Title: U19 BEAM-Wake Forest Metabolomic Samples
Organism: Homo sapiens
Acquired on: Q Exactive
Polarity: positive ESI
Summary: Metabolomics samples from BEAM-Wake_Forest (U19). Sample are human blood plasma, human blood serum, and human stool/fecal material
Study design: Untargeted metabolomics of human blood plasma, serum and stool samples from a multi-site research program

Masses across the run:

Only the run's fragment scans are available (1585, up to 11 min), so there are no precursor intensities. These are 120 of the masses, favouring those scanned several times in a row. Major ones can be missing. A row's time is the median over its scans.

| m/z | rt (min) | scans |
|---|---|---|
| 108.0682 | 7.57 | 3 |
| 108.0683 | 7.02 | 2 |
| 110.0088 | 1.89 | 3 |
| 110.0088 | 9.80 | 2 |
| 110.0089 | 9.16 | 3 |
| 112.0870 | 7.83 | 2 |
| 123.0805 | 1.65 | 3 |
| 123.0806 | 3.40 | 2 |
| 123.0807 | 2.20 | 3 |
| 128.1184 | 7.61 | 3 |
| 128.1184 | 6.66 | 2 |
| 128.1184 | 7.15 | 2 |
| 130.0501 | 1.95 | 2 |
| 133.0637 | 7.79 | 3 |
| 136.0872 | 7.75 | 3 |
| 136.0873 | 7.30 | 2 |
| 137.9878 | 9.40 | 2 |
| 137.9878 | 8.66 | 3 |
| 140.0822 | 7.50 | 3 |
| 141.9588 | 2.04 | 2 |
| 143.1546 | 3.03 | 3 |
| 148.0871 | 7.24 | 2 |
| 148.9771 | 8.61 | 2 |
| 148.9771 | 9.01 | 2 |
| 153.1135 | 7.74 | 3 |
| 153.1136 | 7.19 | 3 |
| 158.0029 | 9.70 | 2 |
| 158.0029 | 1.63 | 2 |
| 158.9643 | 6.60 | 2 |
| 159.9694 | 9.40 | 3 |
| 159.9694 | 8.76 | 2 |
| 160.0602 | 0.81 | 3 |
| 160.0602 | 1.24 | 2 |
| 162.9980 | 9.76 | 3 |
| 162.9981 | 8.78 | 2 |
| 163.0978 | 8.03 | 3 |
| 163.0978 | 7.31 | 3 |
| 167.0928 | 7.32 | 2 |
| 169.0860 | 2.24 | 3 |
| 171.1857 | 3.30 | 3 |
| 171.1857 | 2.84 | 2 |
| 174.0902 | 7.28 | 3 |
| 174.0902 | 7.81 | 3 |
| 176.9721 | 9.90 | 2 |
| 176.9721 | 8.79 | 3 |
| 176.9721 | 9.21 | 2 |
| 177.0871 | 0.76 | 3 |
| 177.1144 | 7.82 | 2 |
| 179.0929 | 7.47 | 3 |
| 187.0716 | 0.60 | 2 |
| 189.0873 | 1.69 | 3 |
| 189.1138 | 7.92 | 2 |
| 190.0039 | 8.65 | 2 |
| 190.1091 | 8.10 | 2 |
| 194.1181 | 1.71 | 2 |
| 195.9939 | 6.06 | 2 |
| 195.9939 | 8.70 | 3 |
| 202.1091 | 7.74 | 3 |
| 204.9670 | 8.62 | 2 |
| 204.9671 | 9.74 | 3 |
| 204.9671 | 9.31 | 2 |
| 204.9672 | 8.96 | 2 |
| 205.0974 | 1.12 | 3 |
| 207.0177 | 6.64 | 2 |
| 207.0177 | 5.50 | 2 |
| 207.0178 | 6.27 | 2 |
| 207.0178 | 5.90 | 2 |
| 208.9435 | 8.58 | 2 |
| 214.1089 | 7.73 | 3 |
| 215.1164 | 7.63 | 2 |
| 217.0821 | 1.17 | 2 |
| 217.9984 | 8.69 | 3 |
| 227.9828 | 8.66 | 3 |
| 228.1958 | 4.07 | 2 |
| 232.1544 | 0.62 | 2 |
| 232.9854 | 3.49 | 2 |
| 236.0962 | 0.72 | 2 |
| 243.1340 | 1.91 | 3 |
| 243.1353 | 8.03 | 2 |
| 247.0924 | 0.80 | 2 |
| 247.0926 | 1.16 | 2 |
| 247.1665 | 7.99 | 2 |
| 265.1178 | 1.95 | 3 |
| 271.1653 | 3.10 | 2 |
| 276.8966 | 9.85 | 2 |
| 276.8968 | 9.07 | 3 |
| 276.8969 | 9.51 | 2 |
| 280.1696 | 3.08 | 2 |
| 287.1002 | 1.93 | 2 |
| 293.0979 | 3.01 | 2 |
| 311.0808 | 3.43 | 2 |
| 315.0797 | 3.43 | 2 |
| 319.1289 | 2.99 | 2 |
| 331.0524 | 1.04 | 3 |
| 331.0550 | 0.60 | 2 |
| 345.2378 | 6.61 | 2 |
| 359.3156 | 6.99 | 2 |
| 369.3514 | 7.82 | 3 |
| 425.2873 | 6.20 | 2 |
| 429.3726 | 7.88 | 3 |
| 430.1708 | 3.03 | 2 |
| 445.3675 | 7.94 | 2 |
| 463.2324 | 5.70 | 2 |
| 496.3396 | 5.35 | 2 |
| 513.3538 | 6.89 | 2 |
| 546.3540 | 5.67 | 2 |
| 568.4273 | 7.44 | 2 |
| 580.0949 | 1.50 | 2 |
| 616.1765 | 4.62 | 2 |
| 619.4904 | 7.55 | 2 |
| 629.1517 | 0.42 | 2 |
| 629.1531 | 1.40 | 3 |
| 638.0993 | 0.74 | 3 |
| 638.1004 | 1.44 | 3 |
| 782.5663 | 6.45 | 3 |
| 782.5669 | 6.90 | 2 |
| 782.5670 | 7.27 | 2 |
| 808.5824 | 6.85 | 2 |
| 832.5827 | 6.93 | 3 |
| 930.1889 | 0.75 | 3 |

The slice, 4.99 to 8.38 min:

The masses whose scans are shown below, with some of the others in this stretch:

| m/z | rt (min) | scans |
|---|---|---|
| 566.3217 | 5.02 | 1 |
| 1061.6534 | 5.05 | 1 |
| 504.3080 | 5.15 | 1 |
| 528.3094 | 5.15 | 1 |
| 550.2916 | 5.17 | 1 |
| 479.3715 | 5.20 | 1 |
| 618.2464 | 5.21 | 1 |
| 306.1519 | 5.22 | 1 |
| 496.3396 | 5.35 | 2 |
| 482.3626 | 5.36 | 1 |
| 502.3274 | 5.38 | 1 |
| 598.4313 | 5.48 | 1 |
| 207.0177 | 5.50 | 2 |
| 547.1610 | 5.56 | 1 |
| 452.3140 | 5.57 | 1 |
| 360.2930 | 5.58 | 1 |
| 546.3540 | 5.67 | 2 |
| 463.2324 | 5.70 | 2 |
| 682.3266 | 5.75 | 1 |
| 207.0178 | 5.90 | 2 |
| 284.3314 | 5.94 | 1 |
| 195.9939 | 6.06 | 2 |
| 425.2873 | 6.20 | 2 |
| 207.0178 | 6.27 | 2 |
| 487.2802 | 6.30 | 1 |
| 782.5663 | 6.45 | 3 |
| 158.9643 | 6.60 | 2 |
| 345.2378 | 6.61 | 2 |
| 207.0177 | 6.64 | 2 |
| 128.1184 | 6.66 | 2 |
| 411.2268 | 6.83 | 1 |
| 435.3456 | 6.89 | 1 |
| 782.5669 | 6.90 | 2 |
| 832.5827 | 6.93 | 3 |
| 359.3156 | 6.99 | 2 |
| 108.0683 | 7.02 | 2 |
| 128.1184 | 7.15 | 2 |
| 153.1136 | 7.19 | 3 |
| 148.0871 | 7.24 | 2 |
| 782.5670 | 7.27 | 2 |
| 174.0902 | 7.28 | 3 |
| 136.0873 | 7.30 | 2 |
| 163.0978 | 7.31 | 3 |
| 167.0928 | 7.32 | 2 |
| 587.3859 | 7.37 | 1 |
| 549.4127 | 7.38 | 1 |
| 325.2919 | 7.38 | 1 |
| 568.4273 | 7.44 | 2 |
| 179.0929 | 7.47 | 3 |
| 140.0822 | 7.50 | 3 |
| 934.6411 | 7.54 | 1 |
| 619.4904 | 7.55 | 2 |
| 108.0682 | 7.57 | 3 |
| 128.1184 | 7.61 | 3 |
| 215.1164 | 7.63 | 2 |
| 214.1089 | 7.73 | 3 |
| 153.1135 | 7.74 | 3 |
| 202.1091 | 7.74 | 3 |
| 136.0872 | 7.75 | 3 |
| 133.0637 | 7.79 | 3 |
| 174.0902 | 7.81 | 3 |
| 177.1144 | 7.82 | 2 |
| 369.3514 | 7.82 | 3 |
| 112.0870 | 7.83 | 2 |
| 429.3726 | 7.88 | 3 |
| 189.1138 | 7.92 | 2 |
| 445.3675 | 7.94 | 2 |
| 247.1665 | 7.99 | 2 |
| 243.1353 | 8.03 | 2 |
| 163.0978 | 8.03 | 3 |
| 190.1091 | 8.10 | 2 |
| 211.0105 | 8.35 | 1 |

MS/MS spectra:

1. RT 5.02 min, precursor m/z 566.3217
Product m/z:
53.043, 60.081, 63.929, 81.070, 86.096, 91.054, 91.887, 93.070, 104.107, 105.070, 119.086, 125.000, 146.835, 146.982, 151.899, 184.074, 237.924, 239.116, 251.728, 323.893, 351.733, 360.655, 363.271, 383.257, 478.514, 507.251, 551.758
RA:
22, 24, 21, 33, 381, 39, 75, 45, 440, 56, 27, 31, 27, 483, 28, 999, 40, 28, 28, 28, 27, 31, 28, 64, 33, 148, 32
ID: Composition C28H50NNaO7P+; not identified further. (p = 0.95). Class: Glycerophospholipids.
Fragment ions:
- 86.096 = C5H12N+
- 93.070 = C7H9+
- 104.107 = C5H14NO+
- 105.070 = C8H9+
- 146.982 = C2H5NaO4P+

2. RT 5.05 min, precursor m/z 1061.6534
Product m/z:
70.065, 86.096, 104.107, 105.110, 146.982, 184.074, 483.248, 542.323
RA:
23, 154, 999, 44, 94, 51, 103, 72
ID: Composition C52H100N2NaO14P2+; not identified further. (p = 0.91). Class: Glycerophospholipids.
Fragment ions:
- 86.096 = C5H12N+
- 104.107 = C5H14NO+
- 146.982 = C2H5NaO4P+

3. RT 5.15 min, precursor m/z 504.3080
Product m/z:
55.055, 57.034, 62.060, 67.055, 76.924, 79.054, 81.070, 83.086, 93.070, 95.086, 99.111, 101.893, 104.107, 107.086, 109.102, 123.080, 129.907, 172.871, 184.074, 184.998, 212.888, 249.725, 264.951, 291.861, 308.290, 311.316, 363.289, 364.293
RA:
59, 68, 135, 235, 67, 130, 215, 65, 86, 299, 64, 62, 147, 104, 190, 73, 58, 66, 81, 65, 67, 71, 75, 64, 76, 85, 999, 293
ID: Composition C25H47NO7P+; not identified further. (p = 1.00). Class: Glycerophospholipids.
Fragment ions:
- 55.055 = C4H7+
- 57.034 = C3H5O+
- 62.060 = C2H8NO+
- 67.055 = C5H7+
- 79.054 = C6H7+
- 81.070 = C6H9+
- 83.086 = C6H11+
- 93.070 = C7H9+
- 95.086 = C7H11+
- 104.107 = C5H14NO+
- 107.086 = C8H11+
- 109.102 = C8H13+
- 123.080 = C8H11O+
- 184.074 = C5H15NO4P+
- 363.289 = C23H39O3+

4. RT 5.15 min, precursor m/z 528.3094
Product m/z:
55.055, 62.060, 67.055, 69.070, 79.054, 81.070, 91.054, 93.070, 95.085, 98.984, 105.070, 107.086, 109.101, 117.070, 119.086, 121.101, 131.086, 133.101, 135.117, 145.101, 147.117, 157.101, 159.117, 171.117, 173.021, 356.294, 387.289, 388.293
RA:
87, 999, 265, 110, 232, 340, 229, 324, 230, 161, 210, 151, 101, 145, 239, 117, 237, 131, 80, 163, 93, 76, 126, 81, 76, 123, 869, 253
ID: lysophosphatidylethanolamine; LPE 22:5; C27H46NO7P; [M+H]+. The chain is known only by its carbons and double bonds.
Fragment ions:
- 55.055 = C4H7+
- 62.060 = C2H8NO+
- 67.055 = C5H7+
- 69.070 = C5H9+
- 79.054 = C6H7+
- 81.070 = C6H9+
- 91.054 = C7H7+
- 93.070 = C7H9+
- 95.085 = C7H11+
- 98.984 = H4O4P+
- 105.070 = C8H9+
- 107.086 = C8H11+
- 109.101 = C8H13+
- 117.070 = C9H9+
- 119.086 = C9H11+
- 121.101 = C9H13+
- 131.086 = C10H11+
- 133.101 = C10H13+
- 135.117 = C10H15+
- 145.101 = C11H13+
- 147.117 = C11H15+
- 157.101 = C12H13+
- 159.117 = C12H15+
- 171.117 = C13H15+
- 173.021 = C3H10O6P+
- 356.294 = C24H38NO+
- 387.289 = C25H39O3+

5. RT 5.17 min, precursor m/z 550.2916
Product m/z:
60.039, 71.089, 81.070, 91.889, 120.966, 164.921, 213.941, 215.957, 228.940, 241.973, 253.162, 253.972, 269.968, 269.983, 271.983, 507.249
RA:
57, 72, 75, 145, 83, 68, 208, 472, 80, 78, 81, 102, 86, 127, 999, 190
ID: Appears at about the same time as scan 4, and the two masses fit one molecule, C27H46NO7P, as [M+H]+ there and [M+Na]+ here. The ion is then C27H46NNaO7P+.

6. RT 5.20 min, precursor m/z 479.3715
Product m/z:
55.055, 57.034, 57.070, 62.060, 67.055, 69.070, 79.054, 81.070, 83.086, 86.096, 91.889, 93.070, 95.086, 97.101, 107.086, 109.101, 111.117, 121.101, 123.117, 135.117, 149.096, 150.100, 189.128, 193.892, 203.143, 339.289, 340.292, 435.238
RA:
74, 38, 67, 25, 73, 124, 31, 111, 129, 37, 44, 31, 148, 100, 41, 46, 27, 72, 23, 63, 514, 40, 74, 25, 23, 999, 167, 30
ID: C29H51O5+; most likely C29H50O5 as [M+H]+. No structure assigned. A better scan would help confirm this. (p = 0.77).
Candidates for C29H50O5 [M+H]+, with the chance of each:
- Cc1c(C)c2c(c(C)c1O)CCC(C)(CCCC(C)CCCC(C)(O)CCC(O)C(C)(C)O)O2: 24%
- Cc1c(C)c2c(c(C)c1O)CCC(C)(CCCC(CO)CCCC(CO)CCCC(C)CO)O2: 7%
- CCC(O)C(O)CCC(C)(O)CCCC(C)CCCC1(C)CCc2c(C)c(O)c(C)c(C)c2O1: 4%
- not listed: 65%
Fragment ions:
- 55.055 = C4H7+
- 57.070 = C4H9+
- 67.055 = C5H7+
- 69.070 = C5H9+
- 81.070 = C6H9+
- 83.086 = C6H11+
- 95.086 = C7H11+
- 97.101 = C7H13+
- 107.086 = C8H11+
- 109.101 = C8H13+
- 121.101 = C9H13+
- 135.117 = C10H15+
- 149.096 = C10H13O+
- 189.128 = C13H17O+
- 339.289 = C21H39O3+

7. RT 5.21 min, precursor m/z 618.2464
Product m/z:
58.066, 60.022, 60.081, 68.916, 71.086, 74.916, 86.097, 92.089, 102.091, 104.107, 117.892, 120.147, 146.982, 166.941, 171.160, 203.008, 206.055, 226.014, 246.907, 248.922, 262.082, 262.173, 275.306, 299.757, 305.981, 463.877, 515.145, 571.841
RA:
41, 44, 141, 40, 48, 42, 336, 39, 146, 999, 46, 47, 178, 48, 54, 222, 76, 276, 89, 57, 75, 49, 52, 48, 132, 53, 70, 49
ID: Small ions: 104.107 C5H14NO+, 102.091 C5H12NO+, 86.097 C5H12N+, 60.081 C3H10N+. Often a marker: 104.107 (choline), 86.097 (leucine or isoleucine immonium); isomers are possible.

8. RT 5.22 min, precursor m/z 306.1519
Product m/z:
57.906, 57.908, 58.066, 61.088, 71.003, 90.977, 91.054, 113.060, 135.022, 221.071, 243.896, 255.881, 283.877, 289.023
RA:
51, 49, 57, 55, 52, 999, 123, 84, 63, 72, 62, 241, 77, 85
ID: Small ions: 113.060 C6H9O2+, 91.054 C7H7+, 58.066 C3H8N+.

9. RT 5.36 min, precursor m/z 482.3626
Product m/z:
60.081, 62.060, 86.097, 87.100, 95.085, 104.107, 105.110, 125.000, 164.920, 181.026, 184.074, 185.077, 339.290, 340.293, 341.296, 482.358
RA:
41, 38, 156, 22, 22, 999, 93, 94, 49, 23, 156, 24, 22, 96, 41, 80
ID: Tentatively the lipid LPC O-16:0 (C24H52NO6P, [M+H]+). (p = 0.57).
Fragment ions:
- 60.081 = C3H10N+
- 86.097 = C5H12N+
- 104.107 = C5H14NO+
- 125.000 = C2H6O4P+
- 184.074 = C5H15NO4P+
- 482.358 = precursor

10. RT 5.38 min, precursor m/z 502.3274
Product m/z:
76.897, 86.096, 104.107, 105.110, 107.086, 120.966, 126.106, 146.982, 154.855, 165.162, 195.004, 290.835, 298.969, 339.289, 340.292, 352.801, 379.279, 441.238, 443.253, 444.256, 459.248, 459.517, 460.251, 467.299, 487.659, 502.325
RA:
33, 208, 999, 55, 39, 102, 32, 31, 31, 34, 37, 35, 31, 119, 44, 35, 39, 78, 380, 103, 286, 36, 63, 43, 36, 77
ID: Probably LPC O-16:1, C24H50NO6P, as [M+Na]+. Another ion of the same compound would help confirm this. (p = 0.84).
Fragment ions:
- 86.096 = C5H12N+
- 104.107 = C5H14NO+
- 339.289 = C21H39O3+
- 443.253 = C21H41NaO6P+
- 502.325 = precursor

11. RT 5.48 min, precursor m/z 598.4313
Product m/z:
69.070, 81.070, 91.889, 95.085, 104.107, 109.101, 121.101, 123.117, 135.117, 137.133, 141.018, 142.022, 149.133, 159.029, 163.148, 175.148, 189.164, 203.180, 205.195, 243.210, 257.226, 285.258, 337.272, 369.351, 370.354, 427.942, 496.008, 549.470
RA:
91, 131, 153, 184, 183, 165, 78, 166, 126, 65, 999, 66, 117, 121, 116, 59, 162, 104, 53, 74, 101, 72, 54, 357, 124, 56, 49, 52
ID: Ion formula probably C33H60NO8+. (p = 0.59).
Fragment ions:
- 69.070 = C5H9+
- 81.070 = C6H9+
- 95.085 = C7H11+
- 109.101 = C8H13+
- 121.101 = C9H13+
- 123.117 = C9H15+
- 135.117 = C10H15+
- 137.133 = C10H17+
- 141.018 = C6H5O4+
- 149.133 = C11H17+
- 159.029 = C6H7O5+
- 163.148 = C12H19+
- 175.148 = C13H19+
- 189.164 = C14H21+
- 203.180 = C15H23+
- 205.195 = C15H25+
- 243.210 = C18H27+
- 257.226 = C19H29+
- 285.258 = C21H33+
- 369.351 = C27H45+

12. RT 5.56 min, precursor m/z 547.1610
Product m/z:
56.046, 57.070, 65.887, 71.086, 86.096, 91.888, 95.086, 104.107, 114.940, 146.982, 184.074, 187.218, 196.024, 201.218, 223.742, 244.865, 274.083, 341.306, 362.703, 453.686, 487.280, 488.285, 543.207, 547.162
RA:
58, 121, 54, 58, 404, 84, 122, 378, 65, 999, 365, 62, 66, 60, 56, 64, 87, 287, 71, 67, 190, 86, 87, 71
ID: Small ions: 104.107 C5H14NO+, 95.086 C7H11+, 86.096 C5H12N+, 71.086 C5H11+. Often a marker: 104.107 (choline); isomers are possible.

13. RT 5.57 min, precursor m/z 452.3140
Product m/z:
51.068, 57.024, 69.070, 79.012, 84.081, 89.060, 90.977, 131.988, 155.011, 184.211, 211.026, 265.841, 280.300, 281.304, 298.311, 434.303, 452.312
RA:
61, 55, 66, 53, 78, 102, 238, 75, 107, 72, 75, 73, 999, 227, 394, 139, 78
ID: Tentatively the lipid LPE O-17:1 (C22H46NO6P, [M+H]+). (p = 0.61).
Fragment ions:
- 69.070 = C5H9+
- 84.081 = C5H10N+
- 155.011 = C3H8O5P+
- 280.300 = C19H38N+
- 298.311 = C19H40NO+
- 434.303 = C22H45NO5P+
- 452.312 = precursor

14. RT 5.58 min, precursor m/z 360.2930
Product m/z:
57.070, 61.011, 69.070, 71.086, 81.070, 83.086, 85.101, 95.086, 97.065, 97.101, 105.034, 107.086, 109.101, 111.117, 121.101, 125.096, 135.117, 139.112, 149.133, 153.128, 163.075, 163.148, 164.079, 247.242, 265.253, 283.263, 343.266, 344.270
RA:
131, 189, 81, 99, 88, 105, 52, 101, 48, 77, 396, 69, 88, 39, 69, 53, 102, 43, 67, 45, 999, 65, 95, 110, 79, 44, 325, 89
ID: Neutral losses: NH3 to 343.266. Small ions: 149.133 C11H17+, 135.117 C10H15+, 125.096 C8H13O+, 121.101 C9H13+, 109.101 C8H13+, 107.086 C8H11+, 97.101 C7H13+, 95.086 C7H11+, 85.101 C6H13+, 83.086 C6H11+, 81.070 C6H9+, 71.086 C5H11+, 69.070 C5H9+, 57.070 C4H9+. Candidate ion formulas, none certain: C20H42NO2S+, score 0.36.

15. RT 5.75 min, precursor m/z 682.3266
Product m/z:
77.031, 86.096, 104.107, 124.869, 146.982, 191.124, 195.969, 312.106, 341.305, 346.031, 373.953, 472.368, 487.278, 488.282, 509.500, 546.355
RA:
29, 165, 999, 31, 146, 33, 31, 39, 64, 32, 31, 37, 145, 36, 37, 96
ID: Small ions: 104.107 C5H14NO+, 86.096 C5H12N+. Often a marker: 104.107 (choline), 86.096 (leucine or isoleucine immonium); isomers are possible.

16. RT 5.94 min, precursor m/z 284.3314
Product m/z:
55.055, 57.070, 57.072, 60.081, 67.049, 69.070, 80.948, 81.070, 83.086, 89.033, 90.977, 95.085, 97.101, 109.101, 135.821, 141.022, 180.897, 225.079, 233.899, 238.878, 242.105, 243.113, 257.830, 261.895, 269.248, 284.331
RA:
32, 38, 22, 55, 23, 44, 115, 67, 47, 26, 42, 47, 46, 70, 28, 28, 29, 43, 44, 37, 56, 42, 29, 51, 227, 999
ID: Ion formula probably C19H42N+. This spectrum alone may not be enough to confirm it.

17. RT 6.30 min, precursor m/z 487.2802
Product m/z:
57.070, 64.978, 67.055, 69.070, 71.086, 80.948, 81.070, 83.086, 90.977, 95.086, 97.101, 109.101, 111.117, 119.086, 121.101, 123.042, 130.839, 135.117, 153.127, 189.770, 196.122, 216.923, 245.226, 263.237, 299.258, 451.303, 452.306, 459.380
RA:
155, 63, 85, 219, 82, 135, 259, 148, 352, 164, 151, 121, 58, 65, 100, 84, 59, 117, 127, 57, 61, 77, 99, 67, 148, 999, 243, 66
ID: Neutral losses: HCl to 451.303. Small ions: 153.127 C10H17O+, 135.117 C10H15+, 121.101 C9H13+, 119.086 C9H11+, 111.117 C8H15+, 109.101 C8H13+, 97.101 C7H13+, 95.086 C7H11+, 83.086 C6H11+, 81.070 C6H9+, 71.086 C5H11+, 69.070 C5H9+, 67.055 C5H7+, 57.070 C4H9+.

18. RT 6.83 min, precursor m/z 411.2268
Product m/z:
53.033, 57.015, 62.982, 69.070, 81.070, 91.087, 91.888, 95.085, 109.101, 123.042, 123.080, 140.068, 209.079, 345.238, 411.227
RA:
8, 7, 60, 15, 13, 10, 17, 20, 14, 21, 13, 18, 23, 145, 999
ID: Small ions: 123.080 C8H11O+, 109.101 C8H13+, 95.085 C7H11+, 91.087 C3H11N2O+, 81.070 C6H9+, 69.070 C5H9+.

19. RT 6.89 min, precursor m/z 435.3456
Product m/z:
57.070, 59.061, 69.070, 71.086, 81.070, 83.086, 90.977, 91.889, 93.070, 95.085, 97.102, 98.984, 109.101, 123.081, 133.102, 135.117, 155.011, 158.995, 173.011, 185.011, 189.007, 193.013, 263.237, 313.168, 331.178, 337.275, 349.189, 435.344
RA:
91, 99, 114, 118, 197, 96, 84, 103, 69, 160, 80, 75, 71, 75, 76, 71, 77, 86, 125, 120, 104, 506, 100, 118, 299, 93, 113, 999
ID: Small ions: 135.117 C10H15+, 133.102 C10H13+, 123.081 C8H11O+, 109.101 C8H13+, 97.102 C7H13+, 95.085 C7H11+, 93.070 C7H9+, 83.086 C6H11+, 81.070 C6H9+, 71.086 C5H11+, 69.070 C5H9+, 59.061 C2H7N2+, 57.070 C4H9+.

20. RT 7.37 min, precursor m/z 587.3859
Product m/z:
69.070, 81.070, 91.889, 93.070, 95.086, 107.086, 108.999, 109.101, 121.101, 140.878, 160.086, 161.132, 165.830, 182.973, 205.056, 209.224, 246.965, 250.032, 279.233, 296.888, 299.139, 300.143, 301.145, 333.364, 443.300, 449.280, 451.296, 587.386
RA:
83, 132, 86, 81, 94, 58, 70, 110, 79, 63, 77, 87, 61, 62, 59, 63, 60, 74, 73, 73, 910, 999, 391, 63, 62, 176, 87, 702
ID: Composition C40H52NaO2+; not identified further. Another ion of the same compound would help confirm this.

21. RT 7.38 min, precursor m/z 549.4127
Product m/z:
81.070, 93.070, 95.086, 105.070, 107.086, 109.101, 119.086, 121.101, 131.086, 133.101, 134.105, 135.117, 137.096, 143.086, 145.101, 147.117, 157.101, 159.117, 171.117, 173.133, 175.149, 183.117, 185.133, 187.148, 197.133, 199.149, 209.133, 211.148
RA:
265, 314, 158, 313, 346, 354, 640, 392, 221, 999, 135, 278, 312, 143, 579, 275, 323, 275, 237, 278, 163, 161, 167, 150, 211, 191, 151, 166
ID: Small ions: 173.133 C13H17+, 171.117 C13H15+, 159.117 C12H15+, 157.101 C12H13+, 147.117 C11H15+, 145.101 C11H13+, 143.086 C11H11+, 137.096 C9H13O+, 135.117 C10H15+, 133.101 C10H13+, 131.086 C10H11+, 121.101 C9H13+, 119.086 C9H11+, 109.101 C8H13+, 107.086 C8H11+, 105.070 C8H9+, 95.086 C7H11+, 93.070 C7H9+, 81.070 C6H9+. Candidate ion formulas, none certain: C31H58NaO6+, score 0.13.

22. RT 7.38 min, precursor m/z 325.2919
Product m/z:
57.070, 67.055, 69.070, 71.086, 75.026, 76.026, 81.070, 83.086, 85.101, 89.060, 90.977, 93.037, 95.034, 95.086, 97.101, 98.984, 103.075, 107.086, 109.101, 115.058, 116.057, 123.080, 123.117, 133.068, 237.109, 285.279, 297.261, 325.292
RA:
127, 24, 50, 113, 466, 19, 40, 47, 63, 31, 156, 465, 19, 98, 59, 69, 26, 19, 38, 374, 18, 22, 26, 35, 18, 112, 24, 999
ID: Small ions: 123.117 C9H15+, 109.101 C8H13+, 103.075 C5H11O2+, 97.101 C7H13+, 95.086 C7H11+, 89.060 C4H9O2+, 85.101 C6H13+, 83.086 C6H11+, 81.070 C6H9+, 71.086 C5H11+, 69.070 C5H9+, 67.055 C5H7+, 57.070 C4H9+.

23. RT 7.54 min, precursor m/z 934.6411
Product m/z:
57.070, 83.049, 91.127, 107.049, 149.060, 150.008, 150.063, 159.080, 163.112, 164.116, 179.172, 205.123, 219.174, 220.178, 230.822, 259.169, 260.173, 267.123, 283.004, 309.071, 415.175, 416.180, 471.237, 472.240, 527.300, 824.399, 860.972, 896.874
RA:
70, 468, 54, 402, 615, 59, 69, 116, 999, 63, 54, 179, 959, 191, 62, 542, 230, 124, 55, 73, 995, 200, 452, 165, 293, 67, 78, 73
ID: [M+NH4]+ of C56H84O10; best candidate, uncertain: CC(C)(C)c1cc(CCC(=O)OCC(CO)(COC(=O)CCc2cc(C(C)(C)C)c(O)c(C(C)(C)C)c2)COC(=O)CCc2cc(C(C)(C)C)c(O)c(C(C)(C)C)c2)cc(C(C)(C)C)c1O. (p = 0.68). Class: Benzene and substituted derivatives.
Candidates for C56H84O10 [M+NH4]+, with the chance of each:
- CC(C)(C)c1cc(CCC(=O)OCC(CO)(COC(=O)CCc2cc(C(C)(C)C)c(O)c(C(C)(C)C)c2)COC(=O)CCc2cc(C(C)(C)C)c(O)c(C(C)(C)C)c2)cc(C(C)(C)C)c1O: 68%
- not listed: 32%
Fragment ions:
- 57.070 = C4H9+
- 83.049 = C5H7O+
- 107.049 = C7H7O+
- 149.060 = C9H9O2+
- 159.080 = C11H11O+
- 163.112 = C11H15O+
- 205.123 = C13H17O2+
- 219.174 = C15H23O+
- 259.169 = C17H23O2+
- 267.123 = C14H19O5+
- 415.175 = C23H27O7+
- 527.300 = C31H43O7+

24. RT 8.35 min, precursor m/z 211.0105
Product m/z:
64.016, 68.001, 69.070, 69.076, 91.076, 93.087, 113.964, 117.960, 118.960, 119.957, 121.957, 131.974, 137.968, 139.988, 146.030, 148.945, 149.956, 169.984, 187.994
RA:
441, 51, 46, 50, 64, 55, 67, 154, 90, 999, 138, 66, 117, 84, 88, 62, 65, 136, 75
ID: Likely inorganic or metal-containing ion. (p = 0.80)

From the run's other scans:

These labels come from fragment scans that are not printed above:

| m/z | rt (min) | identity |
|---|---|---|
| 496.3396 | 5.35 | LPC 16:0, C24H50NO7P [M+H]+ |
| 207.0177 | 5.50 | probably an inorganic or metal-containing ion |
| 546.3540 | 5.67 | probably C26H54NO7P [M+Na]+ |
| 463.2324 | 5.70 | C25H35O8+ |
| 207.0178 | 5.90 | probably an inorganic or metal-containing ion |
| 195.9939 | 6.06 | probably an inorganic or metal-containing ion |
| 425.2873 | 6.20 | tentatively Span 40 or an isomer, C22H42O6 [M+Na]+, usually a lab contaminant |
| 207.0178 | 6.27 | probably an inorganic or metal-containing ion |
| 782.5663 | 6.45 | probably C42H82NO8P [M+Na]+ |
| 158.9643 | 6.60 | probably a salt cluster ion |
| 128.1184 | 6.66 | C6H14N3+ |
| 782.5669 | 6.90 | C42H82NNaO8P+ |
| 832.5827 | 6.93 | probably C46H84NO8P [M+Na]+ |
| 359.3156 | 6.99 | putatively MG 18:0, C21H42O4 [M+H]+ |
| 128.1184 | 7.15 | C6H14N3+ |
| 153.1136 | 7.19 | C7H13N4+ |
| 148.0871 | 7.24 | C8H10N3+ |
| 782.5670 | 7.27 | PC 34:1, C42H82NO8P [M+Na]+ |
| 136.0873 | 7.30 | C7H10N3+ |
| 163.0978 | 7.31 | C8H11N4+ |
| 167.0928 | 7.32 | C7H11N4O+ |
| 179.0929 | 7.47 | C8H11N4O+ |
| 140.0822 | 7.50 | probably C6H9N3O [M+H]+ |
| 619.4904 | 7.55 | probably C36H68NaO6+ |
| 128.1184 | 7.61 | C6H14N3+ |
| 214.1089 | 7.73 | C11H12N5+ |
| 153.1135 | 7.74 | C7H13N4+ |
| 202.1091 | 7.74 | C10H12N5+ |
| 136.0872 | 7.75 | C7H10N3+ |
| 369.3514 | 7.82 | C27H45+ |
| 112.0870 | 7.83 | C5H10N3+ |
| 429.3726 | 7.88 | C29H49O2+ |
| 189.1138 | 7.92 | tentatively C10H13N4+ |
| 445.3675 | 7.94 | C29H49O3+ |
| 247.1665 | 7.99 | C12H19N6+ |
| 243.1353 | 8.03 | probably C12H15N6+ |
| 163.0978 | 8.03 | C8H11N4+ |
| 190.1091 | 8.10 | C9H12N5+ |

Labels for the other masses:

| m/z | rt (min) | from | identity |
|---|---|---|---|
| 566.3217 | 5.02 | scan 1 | C28H50NNaO7P+ |
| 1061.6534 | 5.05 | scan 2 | C52H100N2NaO14P2+ |
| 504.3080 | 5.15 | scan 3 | C25H47NO7P+ |
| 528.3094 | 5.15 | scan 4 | LPE 22:5, C27H46NO7P [M+H]+ |
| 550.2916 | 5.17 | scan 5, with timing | probably [M+Na]+ of the molecule that gives 528.3094 (LPE 22:5) |
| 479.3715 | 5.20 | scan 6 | probably C29H50O5 [M+H]+ |
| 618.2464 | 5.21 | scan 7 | no label |
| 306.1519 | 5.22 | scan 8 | no label |
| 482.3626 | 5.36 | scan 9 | tentatively LPC O-16:0, C24H52NO6P [M+H]+ |
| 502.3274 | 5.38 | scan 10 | likely LPC O-16:1, C24H50NO6P [M+Na]+ |
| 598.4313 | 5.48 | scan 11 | tentatively C33H60NO8+ |
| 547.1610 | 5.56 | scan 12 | no label |
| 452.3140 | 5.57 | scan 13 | tentatively LPE O-17:1, C22H46NO6P [M+H]+ |
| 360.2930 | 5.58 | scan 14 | no label |
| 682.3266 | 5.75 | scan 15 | no label |
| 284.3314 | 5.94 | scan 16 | tentatively C19H42N+ |
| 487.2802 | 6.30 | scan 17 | no label |
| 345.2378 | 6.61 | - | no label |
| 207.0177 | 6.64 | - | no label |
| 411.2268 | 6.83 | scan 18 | no label |
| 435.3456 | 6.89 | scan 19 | no label |
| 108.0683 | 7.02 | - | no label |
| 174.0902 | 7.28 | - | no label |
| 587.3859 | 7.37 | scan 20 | probably C40H52NaO2+ |
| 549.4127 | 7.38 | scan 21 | no label |
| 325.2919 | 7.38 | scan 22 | no label |
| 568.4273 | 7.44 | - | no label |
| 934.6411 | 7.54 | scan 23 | tentatively CC(C)(C)c1cc(CCC(=O)OCC(CO)(COC(=O)CCc2cc(C(C)(C)C)c(O)c(C(C)(C)C)c2)COC(=O)CCc2cc(C(C)(C)C)c(O)c(C(C)(C)C)c2)cc(C(C)(C)C)c1O, C56H84O10 [M+NH4]+, usually a lab contaminant |
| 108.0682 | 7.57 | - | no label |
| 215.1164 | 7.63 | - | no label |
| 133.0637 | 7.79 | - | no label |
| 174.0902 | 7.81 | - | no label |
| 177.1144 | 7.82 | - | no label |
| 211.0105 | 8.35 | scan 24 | probably an inorganic or metal-containing ion |

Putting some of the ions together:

- At 5.15 min, 2 masses probably come from one molecule, LPE 22:5 (C27H46NO7P): 528.3094 [M+H]+ and 550.2916 [M+Na]+.